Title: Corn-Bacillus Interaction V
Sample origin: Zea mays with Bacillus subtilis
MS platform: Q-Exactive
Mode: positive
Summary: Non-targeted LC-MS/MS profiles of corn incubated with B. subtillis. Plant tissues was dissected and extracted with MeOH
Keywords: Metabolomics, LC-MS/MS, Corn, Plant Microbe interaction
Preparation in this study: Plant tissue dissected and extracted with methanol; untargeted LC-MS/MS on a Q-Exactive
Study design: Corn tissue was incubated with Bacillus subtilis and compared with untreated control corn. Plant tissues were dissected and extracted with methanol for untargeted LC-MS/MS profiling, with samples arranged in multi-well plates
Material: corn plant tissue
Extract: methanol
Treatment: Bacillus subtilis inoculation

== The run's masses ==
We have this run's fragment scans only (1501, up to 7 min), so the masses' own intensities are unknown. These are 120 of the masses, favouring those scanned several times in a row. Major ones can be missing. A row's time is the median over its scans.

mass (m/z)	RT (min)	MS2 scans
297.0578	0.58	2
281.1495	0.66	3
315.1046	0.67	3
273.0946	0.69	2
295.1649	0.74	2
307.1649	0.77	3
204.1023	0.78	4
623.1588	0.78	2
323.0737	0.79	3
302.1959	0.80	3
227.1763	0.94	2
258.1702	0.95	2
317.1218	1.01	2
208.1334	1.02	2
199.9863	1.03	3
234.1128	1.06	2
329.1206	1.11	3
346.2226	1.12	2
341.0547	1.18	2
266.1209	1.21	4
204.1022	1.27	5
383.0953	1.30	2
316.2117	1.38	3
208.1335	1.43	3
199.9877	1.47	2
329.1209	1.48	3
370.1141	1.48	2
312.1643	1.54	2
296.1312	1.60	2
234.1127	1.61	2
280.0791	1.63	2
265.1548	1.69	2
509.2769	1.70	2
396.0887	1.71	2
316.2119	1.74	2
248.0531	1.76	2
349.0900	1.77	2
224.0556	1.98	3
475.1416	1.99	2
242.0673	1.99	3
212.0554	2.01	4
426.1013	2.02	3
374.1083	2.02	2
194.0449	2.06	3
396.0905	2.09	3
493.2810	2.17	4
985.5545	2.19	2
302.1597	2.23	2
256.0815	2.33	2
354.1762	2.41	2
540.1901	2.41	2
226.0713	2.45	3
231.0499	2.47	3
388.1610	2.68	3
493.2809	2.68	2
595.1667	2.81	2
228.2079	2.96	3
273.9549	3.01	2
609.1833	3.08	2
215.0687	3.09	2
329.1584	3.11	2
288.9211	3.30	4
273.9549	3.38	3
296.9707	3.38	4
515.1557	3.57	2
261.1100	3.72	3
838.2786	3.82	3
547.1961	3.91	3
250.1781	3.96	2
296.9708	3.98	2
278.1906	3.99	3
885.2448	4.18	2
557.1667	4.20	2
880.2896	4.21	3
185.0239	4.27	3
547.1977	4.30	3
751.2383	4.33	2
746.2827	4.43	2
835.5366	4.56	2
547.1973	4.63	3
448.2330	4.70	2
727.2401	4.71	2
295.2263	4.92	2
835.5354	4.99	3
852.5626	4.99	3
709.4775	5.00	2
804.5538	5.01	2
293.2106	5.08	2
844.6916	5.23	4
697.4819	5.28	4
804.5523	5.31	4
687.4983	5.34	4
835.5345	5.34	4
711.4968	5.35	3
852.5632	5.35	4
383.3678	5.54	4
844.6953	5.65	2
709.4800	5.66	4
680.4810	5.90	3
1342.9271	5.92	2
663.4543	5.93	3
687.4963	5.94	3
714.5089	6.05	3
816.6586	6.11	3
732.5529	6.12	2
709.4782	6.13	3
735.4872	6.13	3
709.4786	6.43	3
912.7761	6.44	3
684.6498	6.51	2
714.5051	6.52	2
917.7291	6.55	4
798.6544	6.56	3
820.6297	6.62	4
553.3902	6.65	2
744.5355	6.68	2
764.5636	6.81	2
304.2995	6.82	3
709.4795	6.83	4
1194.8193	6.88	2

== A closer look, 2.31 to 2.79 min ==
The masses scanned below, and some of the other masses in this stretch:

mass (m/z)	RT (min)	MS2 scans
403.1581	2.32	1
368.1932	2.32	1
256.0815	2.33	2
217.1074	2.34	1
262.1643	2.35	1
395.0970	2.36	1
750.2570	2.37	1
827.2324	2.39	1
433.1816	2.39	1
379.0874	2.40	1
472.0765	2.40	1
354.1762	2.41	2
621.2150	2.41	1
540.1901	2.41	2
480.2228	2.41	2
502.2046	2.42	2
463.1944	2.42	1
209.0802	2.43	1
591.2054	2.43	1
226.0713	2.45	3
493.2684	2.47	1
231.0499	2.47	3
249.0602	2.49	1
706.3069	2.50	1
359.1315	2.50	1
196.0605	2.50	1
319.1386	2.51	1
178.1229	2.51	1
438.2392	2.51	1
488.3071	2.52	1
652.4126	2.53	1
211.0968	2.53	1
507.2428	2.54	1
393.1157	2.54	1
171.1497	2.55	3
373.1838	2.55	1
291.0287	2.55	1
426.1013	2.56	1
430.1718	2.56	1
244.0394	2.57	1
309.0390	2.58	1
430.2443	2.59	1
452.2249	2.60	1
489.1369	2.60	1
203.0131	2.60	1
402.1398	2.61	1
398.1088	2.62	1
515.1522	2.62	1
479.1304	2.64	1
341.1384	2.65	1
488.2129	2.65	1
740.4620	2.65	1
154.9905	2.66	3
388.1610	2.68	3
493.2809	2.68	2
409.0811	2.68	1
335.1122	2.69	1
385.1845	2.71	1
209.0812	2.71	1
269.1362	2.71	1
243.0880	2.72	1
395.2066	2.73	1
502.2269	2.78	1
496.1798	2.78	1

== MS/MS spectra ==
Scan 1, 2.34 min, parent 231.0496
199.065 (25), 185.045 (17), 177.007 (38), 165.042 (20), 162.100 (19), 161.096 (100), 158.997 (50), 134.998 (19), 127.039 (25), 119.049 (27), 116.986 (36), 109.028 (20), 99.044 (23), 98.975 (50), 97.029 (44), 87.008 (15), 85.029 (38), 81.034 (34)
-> Ion formula C9H11O7+; adduct and structure open. A better scan would help confirm this. Some main peaks are unassigned, so the spectrum may be mixed.

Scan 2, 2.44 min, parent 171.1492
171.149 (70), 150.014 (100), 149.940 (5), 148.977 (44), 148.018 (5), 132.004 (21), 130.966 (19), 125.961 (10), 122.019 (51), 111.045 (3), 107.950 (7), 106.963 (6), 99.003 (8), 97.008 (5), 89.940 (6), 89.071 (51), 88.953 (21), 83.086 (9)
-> Ion formula probably C9H19N2O+. This ion alone may not settle the call. Some main peaks are unassigned, so the spectrum may be mixed.

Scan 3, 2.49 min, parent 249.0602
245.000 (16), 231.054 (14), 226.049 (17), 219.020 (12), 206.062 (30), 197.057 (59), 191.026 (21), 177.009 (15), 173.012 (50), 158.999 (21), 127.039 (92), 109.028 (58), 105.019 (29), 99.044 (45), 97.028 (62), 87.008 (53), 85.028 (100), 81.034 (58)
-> Ion formula probably C9H13O8+.
Ranked candidates for C9H14O9 [M+H-H2O]+: O=C(O)CC(=O)OCC1OC(O)C(O)C(O)C1O, p=13% | none of these, p=87%
Fragment ions: 127.039 C6H7O3+ | 109.028 C6H5O2+ | 99.044 C5H7O2+ | 97.028 C5H5O2+ | 87.008 C3H3O3+ | 85.028 C4H5O2+ | 81.034 C5H5O+

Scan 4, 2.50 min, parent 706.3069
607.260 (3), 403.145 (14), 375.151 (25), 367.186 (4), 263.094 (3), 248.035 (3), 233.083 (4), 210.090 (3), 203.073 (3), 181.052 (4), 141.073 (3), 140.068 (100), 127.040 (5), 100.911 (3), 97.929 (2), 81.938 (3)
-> Ion formula C35H48NO14+; adduct and structure open. A better scan would help confirm this. Some main peaks are unassigned, so the spectrum may be mixed.

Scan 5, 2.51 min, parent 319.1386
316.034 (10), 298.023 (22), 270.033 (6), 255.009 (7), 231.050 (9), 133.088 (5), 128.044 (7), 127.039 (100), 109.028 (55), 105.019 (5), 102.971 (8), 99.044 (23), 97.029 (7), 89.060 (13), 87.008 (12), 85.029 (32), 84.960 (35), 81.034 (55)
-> Ion formula C14H23O8+; adduct and structure open.
Fragment ions: 231.050 C9H11O7+ | 127.039 C6H7O3+ | 109.028 C6H5O2+ | 99.044 C5H7O2+ | 97.029 C5H5O2+ | 89.060 C4H9O2+ | 87.008 C3H3O3+ | 85.029 C4H5O2+ | 81.034 C5H5O+

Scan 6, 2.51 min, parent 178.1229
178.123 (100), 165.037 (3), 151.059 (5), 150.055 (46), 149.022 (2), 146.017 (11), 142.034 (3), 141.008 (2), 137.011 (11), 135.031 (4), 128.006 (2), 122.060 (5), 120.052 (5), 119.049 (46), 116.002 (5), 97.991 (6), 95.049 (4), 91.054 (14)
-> Ion formula C11H16NO+; adduct and structure open.

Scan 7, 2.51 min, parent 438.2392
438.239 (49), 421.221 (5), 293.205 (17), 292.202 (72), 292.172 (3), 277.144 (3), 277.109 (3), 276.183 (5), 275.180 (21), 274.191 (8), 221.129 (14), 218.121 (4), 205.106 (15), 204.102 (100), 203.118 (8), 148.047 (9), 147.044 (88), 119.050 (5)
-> Dicoumaroyl Spermidine, C25H31N3O4, [M+H]+, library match (level 2). SMILES O=C(C=Cc1ccc(O)cc1)NCCCCNCCCNC(=O)C=Cc1ccc(O)cc1.
Fragment ions: 438.239 precursor | 292.202 C16H26N3O2+ | 275.180 C21H23+ | 274.191 C16H24N3O+ | 221.129 C12H17N2O2+ (piece *NCCCNC(=O)C=Cc1ccc(O)cc1) | 204.102 C12H14NO2+ (piece *CCCNC(=O)C=Cc1ccc(O)cc1) | 203.118 C12H15N2O+ | 147.044 C9H7O2+ coumaroyl acylium

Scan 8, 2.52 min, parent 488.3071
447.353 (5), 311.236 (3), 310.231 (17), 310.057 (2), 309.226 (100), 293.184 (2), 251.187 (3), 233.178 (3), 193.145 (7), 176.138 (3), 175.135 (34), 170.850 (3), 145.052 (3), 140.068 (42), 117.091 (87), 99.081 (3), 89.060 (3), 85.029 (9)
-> Ion formula C21H46NO11+; adduct and structure open.
Fragment ions: 309.226 C15H33O6+ | 175.135 C12H17N+• | 117.091 C6H13O2+ | 85.029 C4H5O2+

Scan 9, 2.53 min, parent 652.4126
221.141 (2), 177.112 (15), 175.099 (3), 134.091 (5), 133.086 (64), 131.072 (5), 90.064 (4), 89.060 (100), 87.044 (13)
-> C28H58O15, [M+NH4]+: HO-PEG14-OH or an isomer (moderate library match). OCCOCCOCCOCCOCCOCCOCCOCCOCCOCCOCCOCCOCCOCCO.
Fragment ions: 177.112 C8H17O4+ | 133.086 C6H13O3+ | 89.060 C4H9O2+ | 87.044 C4H7O2+

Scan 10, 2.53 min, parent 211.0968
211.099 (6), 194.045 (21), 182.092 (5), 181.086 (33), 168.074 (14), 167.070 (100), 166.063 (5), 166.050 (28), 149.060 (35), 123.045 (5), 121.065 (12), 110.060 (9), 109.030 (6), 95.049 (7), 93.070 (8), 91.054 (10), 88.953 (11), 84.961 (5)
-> Ion formula C11H15O4+; adduct and structure open.
Fragment ions: 211.099 precursor | 181.086 C10H13O3+ | 167.070 C9H11O3+ | 149.060 C9H9O2+ | 121.065 C8H9O+ | 95.049 C6H7O+ | 93.070 C7H9+ | 91.054 C7H7+

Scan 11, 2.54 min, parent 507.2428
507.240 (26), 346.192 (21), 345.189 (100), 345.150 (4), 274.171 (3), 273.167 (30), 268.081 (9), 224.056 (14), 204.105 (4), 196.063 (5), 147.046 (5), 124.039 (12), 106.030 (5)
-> Ion C21H40NaO12+, likely [M+Na]+ of C21H40O12; structure open.
Fragment ions: 507.240 precursor | 345.189 C15H30NaO7+ | 273.167 C12H26NaO5+

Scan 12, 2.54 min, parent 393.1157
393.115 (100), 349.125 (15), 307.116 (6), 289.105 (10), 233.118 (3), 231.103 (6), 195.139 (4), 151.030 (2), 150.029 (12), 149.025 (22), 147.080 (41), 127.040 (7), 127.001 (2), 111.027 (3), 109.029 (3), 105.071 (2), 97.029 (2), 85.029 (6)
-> Ion formula probably C17H22NaO9+. A better scan would help confirm this.
Fragment ions: 393.115 precursor | 349.125 C16H22NaO7+ | 307.116 C14H20NaO6+ | 289.105 C14H18NaO5+ | 233.118 C14H17O3+ | 147.080 C10H11O+ | 127.001 C3H4NaO4+ | 109.029 C6H5O2+ | 105.071 C8H9+ | 97.029 C5H5O2+ | 85.029 C4H5O2+

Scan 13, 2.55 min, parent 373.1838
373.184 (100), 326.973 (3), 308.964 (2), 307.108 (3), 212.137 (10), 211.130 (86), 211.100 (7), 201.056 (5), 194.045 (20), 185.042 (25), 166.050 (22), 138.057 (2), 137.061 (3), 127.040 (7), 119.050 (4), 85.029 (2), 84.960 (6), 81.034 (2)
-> Ion formula probably C16H30NaO8+.
Fragment ions: 373.184 precursor | 211.130 C10H20NaO3+ | 185.042 C6H10NaO5+ | 119.050 C8H7O+

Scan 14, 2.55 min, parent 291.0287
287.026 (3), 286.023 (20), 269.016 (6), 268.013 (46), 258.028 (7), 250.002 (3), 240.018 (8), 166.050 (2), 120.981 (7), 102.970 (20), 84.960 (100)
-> Probably not a sample metabolite as such: calcium adduct ion, CaC11H11N2O5+.

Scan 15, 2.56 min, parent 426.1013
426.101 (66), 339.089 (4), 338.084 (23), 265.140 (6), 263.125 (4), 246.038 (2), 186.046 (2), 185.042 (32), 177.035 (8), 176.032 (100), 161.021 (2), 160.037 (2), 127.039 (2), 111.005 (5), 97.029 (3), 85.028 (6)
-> Ion C16H21NNaO11+, likely [M+Na]+ of C16H21NO11; structure open.
Fragment ions: 426.101 precursor | 338.084 C13H17NNaO8+ | 185.042 C6H10NaO5+ | 176.032 C7H7NNaO3+ | 111.005 C3H4NaO3+ | 85.028 C4H5O2+

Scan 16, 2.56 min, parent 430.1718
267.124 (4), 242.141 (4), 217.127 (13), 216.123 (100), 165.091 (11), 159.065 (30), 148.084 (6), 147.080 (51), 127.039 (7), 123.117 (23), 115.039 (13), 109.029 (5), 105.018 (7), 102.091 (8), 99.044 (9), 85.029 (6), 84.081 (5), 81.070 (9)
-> Ion formula probably C19H28NO10+.
Fragment ions: 216.123 C10H18NO4+ | 165.091 C10H13O2+ | 159.065 C7H11O4+ | 147.080 C10H11O+ | 127.039 C6H7O3+ | 123.117 C9H15+ | 115.039 C5H7O3+ | 109.029 C6H5O2+ | 105.018 C3H5O4+ | 99.044 C5H7O2+ | 85.029 C4H5O2+ | 81.070 C6H9+

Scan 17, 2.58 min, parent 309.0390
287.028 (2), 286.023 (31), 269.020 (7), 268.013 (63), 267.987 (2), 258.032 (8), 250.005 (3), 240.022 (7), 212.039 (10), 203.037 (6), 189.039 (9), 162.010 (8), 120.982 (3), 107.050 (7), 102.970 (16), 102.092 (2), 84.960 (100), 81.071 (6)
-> By mass alone: 107.050 C7H7O+, 81.071 C6H9+.

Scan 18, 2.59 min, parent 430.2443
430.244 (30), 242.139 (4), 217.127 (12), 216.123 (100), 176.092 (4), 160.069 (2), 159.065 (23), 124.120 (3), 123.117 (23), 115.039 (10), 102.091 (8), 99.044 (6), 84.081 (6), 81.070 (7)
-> Likely COC(=O)CCC(=O)OCCN1C(C)(C)CC(OC(=O)CCC(=O)OC)CC1(C)C (C21H35NO8, [M+H]+).
Ranked candidates for C21H35NO8 [M+H]+: COC(=O)CCC(=O)OCCN1C(C)(C)CC(OC(=O)CCC(=O)OC)CC1(C)C, p=78% | none of these, p=22%
Fragment ions: 430.244 precursor | 216.123 C10H18NO4+ | 159.065 C7H11O4+ (piece *CCOC(=O)CCC(=O)OC) | 123.117 C9H15+ | 115.039 C5H7O3+ (piece *C(=O)CCC(=O)OC) | 102.091 C5H12NO+ | 99.044 C5H7O2+ | 84.081 C5H10N+ tetrahydropyridinium (piperidine type) | 81.070 C6H9+

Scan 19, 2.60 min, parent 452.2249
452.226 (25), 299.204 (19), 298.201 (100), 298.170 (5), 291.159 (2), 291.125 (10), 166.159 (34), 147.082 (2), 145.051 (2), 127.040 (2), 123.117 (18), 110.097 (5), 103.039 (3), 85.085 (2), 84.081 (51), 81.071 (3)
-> Elutes with scan 18, and the two masses fit one molecule, C21H35NO8, as [M+H]+ there and [M+Na]+ here. Tentatively COC(=O)CCC(=O)OCCN1C(C)(C)CC(OC(=O)CCC(=O)OC)CC1(C)C (C21H35NO8, [M+Na]+).
Ranked candidates for C21H35NO8 [M+Na]+: COC(=O)CCC(=O)OCCN1C(C)(C)CC(OC(=O)CCC(=O)OC)CC1(C)C, p=51% | none of these, p=49%
Fragment ions: 452.226 precursor | 166.159 C11H20N+ | 123.117 C9H15+ | 110.097 C7H12N+ | 84.081 C5H10N+

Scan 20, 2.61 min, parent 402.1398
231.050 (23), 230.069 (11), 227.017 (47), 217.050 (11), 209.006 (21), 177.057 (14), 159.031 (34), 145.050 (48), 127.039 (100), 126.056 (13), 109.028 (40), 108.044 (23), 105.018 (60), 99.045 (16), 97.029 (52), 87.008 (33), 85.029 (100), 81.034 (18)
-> Ion formula C17H24NO10+; adduct and structure open.
Fragment ions: 231.050 C9H11O7+ | 217.050 C12H9O4+ | 177.057 C13H7N+• | 159.031 C9H5NO2+• | 145.050 C6H9O4+ | 127.039 C6H7O3+ | 109.028 C6H5O2+ | 105.018 C3H5O4+ | 99.045 C5H7O2+ | 97.029 C5H5O2+ | 87.008 C3H3O3+ | 85.029 C4H5O2+ | 81.034 C5H5O+

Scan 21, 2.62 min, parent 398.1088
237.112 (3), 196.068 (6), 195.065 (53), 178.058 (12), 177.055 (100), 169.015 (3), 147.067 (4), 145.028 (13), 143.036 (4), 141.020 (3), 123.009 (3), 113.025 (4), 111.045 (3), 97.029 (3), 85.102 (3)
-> Ion formula probably C17H20NO10+. This ion alone may not settle the call.
Fragment ions: 195.065 C10H11O4+ | 177.055 C10H9O3+ | 145.028 C9H5O2+

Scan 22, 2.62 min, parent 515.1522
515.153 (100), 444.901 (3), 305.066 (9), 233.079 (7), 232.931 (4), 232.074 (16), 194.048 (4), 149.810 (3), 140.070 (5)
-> Ion C24H28NaO11+, likely [M+Na]+ of C24H28O11; structure open.
Ranked candidates for C24H28O11 [M+Na]+: COc1cc(C=CCO)cc(OC)c1OC1OC(COC(=O)c2ccc(O)cc2)C(O)C(O)C1O (in silico), p=22% | none of these, p=78%
Fragment ions: 515.153 precursor | 305.066 C15H13O7+ | 232.074 C13H12O4+•

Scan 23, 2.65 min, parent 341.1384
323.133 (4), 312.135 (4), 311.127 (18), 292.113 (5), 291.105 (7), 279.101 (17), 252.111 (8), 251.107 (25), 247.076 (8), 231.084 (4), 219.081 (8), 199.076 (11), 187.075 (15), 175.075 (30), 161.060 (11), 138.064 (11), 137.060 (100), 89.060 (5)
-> Ion formula C20H21O5+; adduct and structure open.
Fragment ions: 311.127 C19H19O4+ | 279.101 C18H15O3+ | 251.107 C17H15O2+ | 247.076 C17H11O2+ | 219.081 C16H11O+ | 199.076 C13H11O2+ | 187.075 C12H11O2+ | 175.075 C11H11O2+ | 161.060 C10H9O2+ | 137.060 C8H9O2+

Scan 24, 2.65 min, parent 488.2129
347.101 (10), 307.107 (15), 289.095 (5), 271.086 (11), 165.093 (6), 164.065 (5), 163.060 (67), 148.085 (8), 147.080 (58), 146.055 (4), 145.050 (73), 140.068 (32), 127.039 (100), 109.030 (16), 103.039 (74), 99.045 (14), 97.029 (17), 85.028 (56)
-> Ion C22H34NO11+, likely [M+NH4]+ of C22H30O11; structure open.
Ranked candidates for C22H30O11 [M+NH4]+: C=CCc1ccc(OC2OC(COC(=O)CC(C)(O)CC(=O)O)C(O)C(O)C2O)c(OC)c1 (in silico), p=15% | none of these, p=85%
Fragment ions: 163.060 C6H11O5+ | 147.080 C10H11O+ | 145.050 C6H9O4+ | 127.039 C6H7O3+ | 103.039 C4H7O3+ | 97.029 C5H5O2+ | 85.028 C4H5O2+

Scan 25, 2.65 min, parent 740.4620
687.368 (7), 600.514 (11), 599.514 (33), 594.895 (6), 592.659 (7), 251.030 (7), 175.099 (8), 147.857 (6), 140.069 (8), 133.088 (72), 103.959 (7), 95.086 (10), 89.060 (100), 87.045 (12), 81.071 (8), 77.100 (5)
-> Likely HO-PEG16-OH, OCCOCCOCCOCCOCCOCCOCCOCCOCCOCCOCCOCCOCCOCCOCCOCCO (C32H66O17, [M+NH4]+). A better scan would help confirm this.
Ranked candidates for C32H66O17 [M+NH4]+: HO-PEG16-OH, OCCOCCOCCOCCOCCOCCOCCOCCOCCOCCOCCOCCOCCOCCOCCOCCO, p=88% | none of these, p=12%
Fragment ions: 95.086 C7H11+ | 89.060 C4H9O2+ (piece *CCOCCO) | 87.045 C4H7O2+ | 81.071 C6H9+

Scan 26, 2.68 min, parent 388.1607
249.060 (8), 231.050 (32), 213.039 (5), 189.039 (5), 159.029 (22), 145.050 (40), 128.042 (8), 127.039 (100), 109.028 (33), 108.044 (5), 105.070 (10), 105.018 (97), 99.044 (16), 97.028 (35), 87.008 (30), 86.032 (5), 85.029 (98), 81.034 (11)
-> Ion C17H26NO9+, likely [M+NH4]+ of C17H22O9; structure open.
Ranked candidates for C17H22O9 [M+NH4]+: O=C(O)CC(=O)OCC1OC(OCCc2ccccc2)C(O)C(O)C1O (in silico), p=15% | none of these, p=85%
Fragment ions: 249.060 C9H13O8+ | 231.050 C9H11O7+ | 213.039 C9H9O6+ | 189.039 C7H9O6+ | 159.029 C6H7O5+ | 145.050 C6H9O4+ | 127.039 C6H7O3+ | 109.028 C6H5O2+ | 105.070 C8H9+ | 105.018 C3H5O4+ | 99.044 C5H7O2+ | 97.028 C5H5O2+ | 87.008 C3H3O3+ | 85.029 C4H5O2+ | 81.034 C5H5O+

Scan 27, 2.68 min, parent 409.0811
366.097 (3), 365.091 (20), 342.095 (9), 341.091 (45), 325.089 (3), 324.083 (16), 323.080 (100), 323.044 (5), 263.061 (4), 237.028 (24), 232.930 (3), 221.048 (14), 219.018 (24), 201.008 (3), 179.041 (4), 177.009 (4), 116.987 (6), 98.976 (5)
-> Formula candidates: C16H17N4O7S+, score 0.30. Mass differences fit CO2 to 365.091, C3H2O3 to 323.080.

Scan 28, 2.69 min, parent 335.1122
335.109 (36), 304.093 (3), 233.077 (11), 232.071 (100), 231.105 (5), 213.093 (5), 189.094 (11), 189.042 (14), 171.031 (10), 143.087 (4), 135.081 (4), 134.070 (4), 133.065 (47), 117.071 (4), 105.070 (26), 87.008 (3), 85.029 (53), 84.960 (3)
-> By mass alone: 105.070 C8H9+, 85.029 C4H5O2+.

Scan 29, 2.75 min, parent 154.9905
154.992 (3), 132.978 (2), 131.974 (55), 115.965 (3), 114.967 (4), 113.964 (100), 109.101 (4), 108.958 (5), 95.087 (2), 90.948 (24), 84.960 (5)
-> Likely inorganic or metal-containing ion.

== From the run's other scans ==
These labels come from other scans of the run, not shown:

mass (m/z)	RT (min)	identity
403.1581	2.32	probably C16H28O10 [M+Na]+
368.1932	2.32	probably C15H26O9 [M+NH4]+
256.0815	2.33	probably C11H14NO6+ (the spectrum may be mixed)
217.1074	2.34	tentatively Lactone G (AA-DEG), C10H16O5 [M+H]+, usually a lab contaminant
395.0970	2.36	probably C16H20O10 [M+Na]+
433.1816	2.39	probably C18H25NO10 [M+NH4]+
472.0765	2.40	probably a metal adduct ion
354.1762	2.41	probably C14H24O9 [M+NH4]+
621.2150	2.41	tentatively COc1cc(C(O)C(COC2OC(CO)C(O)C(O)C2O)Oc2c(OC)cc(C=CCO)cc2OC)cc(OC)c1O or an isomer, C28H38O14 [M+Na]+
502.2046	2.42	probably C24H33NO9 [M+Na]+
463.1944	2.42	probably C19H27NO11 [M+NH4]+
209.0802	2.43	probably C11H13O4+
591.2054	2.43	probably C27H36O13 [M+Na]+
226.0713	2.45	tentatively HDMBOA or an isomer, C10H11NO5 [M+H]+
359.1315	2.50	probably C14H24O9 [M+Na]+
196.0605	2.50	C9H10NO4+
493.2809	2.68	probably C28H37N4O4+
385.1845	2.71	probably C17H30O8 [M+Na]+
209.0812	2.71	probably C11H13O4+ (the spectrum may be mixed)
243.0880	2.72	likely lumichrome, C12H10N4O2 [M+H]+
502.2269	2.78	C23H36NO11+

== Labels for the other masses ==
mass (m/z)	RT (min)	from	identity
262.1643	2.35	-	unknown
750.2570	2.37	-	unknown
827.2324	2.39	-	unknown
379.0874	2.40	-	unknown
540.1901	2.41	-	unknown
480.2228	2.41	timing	probably [M+H]+ of the molecule that gives 502.2046 (C24H33NO9)
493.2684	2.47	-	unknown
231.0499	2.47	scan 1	probably C9H11O7+ (the spectrum may be mixed)
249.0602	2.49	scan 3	tentatively C9H13O8+
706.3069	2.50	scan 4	probably C35H48NO14+ (the spectrum may be mixed)
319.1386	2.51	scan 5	C14H23O8+
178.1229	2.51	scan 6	probably C11H16NO+
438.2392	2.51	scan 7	putatively Dicoumaroyl Spermidine, C25H31N3O4 [M+H]+
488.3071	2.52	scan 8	C21H46NO11+
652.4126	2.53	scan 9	tentatively HO-PEG14-OH or an isomer, C28H58O15 [M+NH4]+, usually a lab contaminant
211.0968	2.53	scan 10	C11H15O4+
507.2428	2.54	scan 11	probably C21H40O12 [M+Na]+
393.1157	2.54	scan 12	tentatively C17H22NaO9+
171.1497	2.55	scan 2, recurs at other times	tentatively C9H19N2O+ (the spectrum may be mixed) (perhaps background, or a peak's tail)
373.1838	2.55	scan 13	tentatively C16H30NaO8+
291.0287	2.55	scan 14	probably a calcium adduct ion
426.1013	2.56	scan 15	probably C16H21NO11 [M+Na]+
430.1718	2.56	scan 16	tentatively C19H28NO10+
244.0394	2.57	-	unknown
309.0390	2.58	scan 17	unknown
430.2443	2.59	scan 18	likely COC(=O)CCC(=O)OCCN1C(C)(C)CC(OC(=O)CCC(=O)OC)CC1(C)C, C21H35NO8 [M+H]+, usually a lab contaminant
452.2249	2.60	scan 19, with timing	probably [M+Na]+ of the molecule that gives 430.2443 (C21H35NO8), usually a lab contaminant
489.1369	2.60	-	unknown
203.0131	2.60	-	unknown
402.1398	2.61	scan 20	C17H24NO10+
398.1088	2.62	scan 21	tentatively C17H20NO10+
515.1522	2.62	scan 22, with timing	probably C24H28O11 [M+Na]+, though it may just be [M+2Na-H]+ of the molecule that gives 488.2129 (C22H30O11)
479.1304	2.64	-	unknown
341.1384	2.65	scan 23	C20H21O5+
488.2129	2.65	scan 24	probably C22H30O11 [M+NH4]+
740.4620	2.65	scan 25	likely HO-PEG16-OH, C32H66O17 [M+NH4]+, usually a lab contaminant
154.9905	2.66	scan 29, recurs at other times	probably an inorganic or metal-containing ion (perhaps background, or a peak's tail)
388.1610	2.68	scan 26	probably C17H22O9 [M+NH4]+
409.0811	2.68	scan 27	unknown
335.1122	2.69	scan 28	unknown
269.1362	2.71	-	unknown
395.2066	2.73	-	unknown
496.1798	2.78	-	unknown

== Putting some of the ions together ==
- At 2.42 min, 2 masses probably come from one molecule, C24H33NO9: 502.2046 [M+Na]+ and 480.2228 [M+H]+.
- At 2.59 min, 2 masses probably come from one molecule, likely COC(=O)CCC(=O)OCCN1C(C)(C)CC(OC(=O)CCC(=O)OC)CC1(C)C (C21H35NO8), usually a lab contaminant: 430.2443 [M+H]+ and 452.2249 [M+Na]+.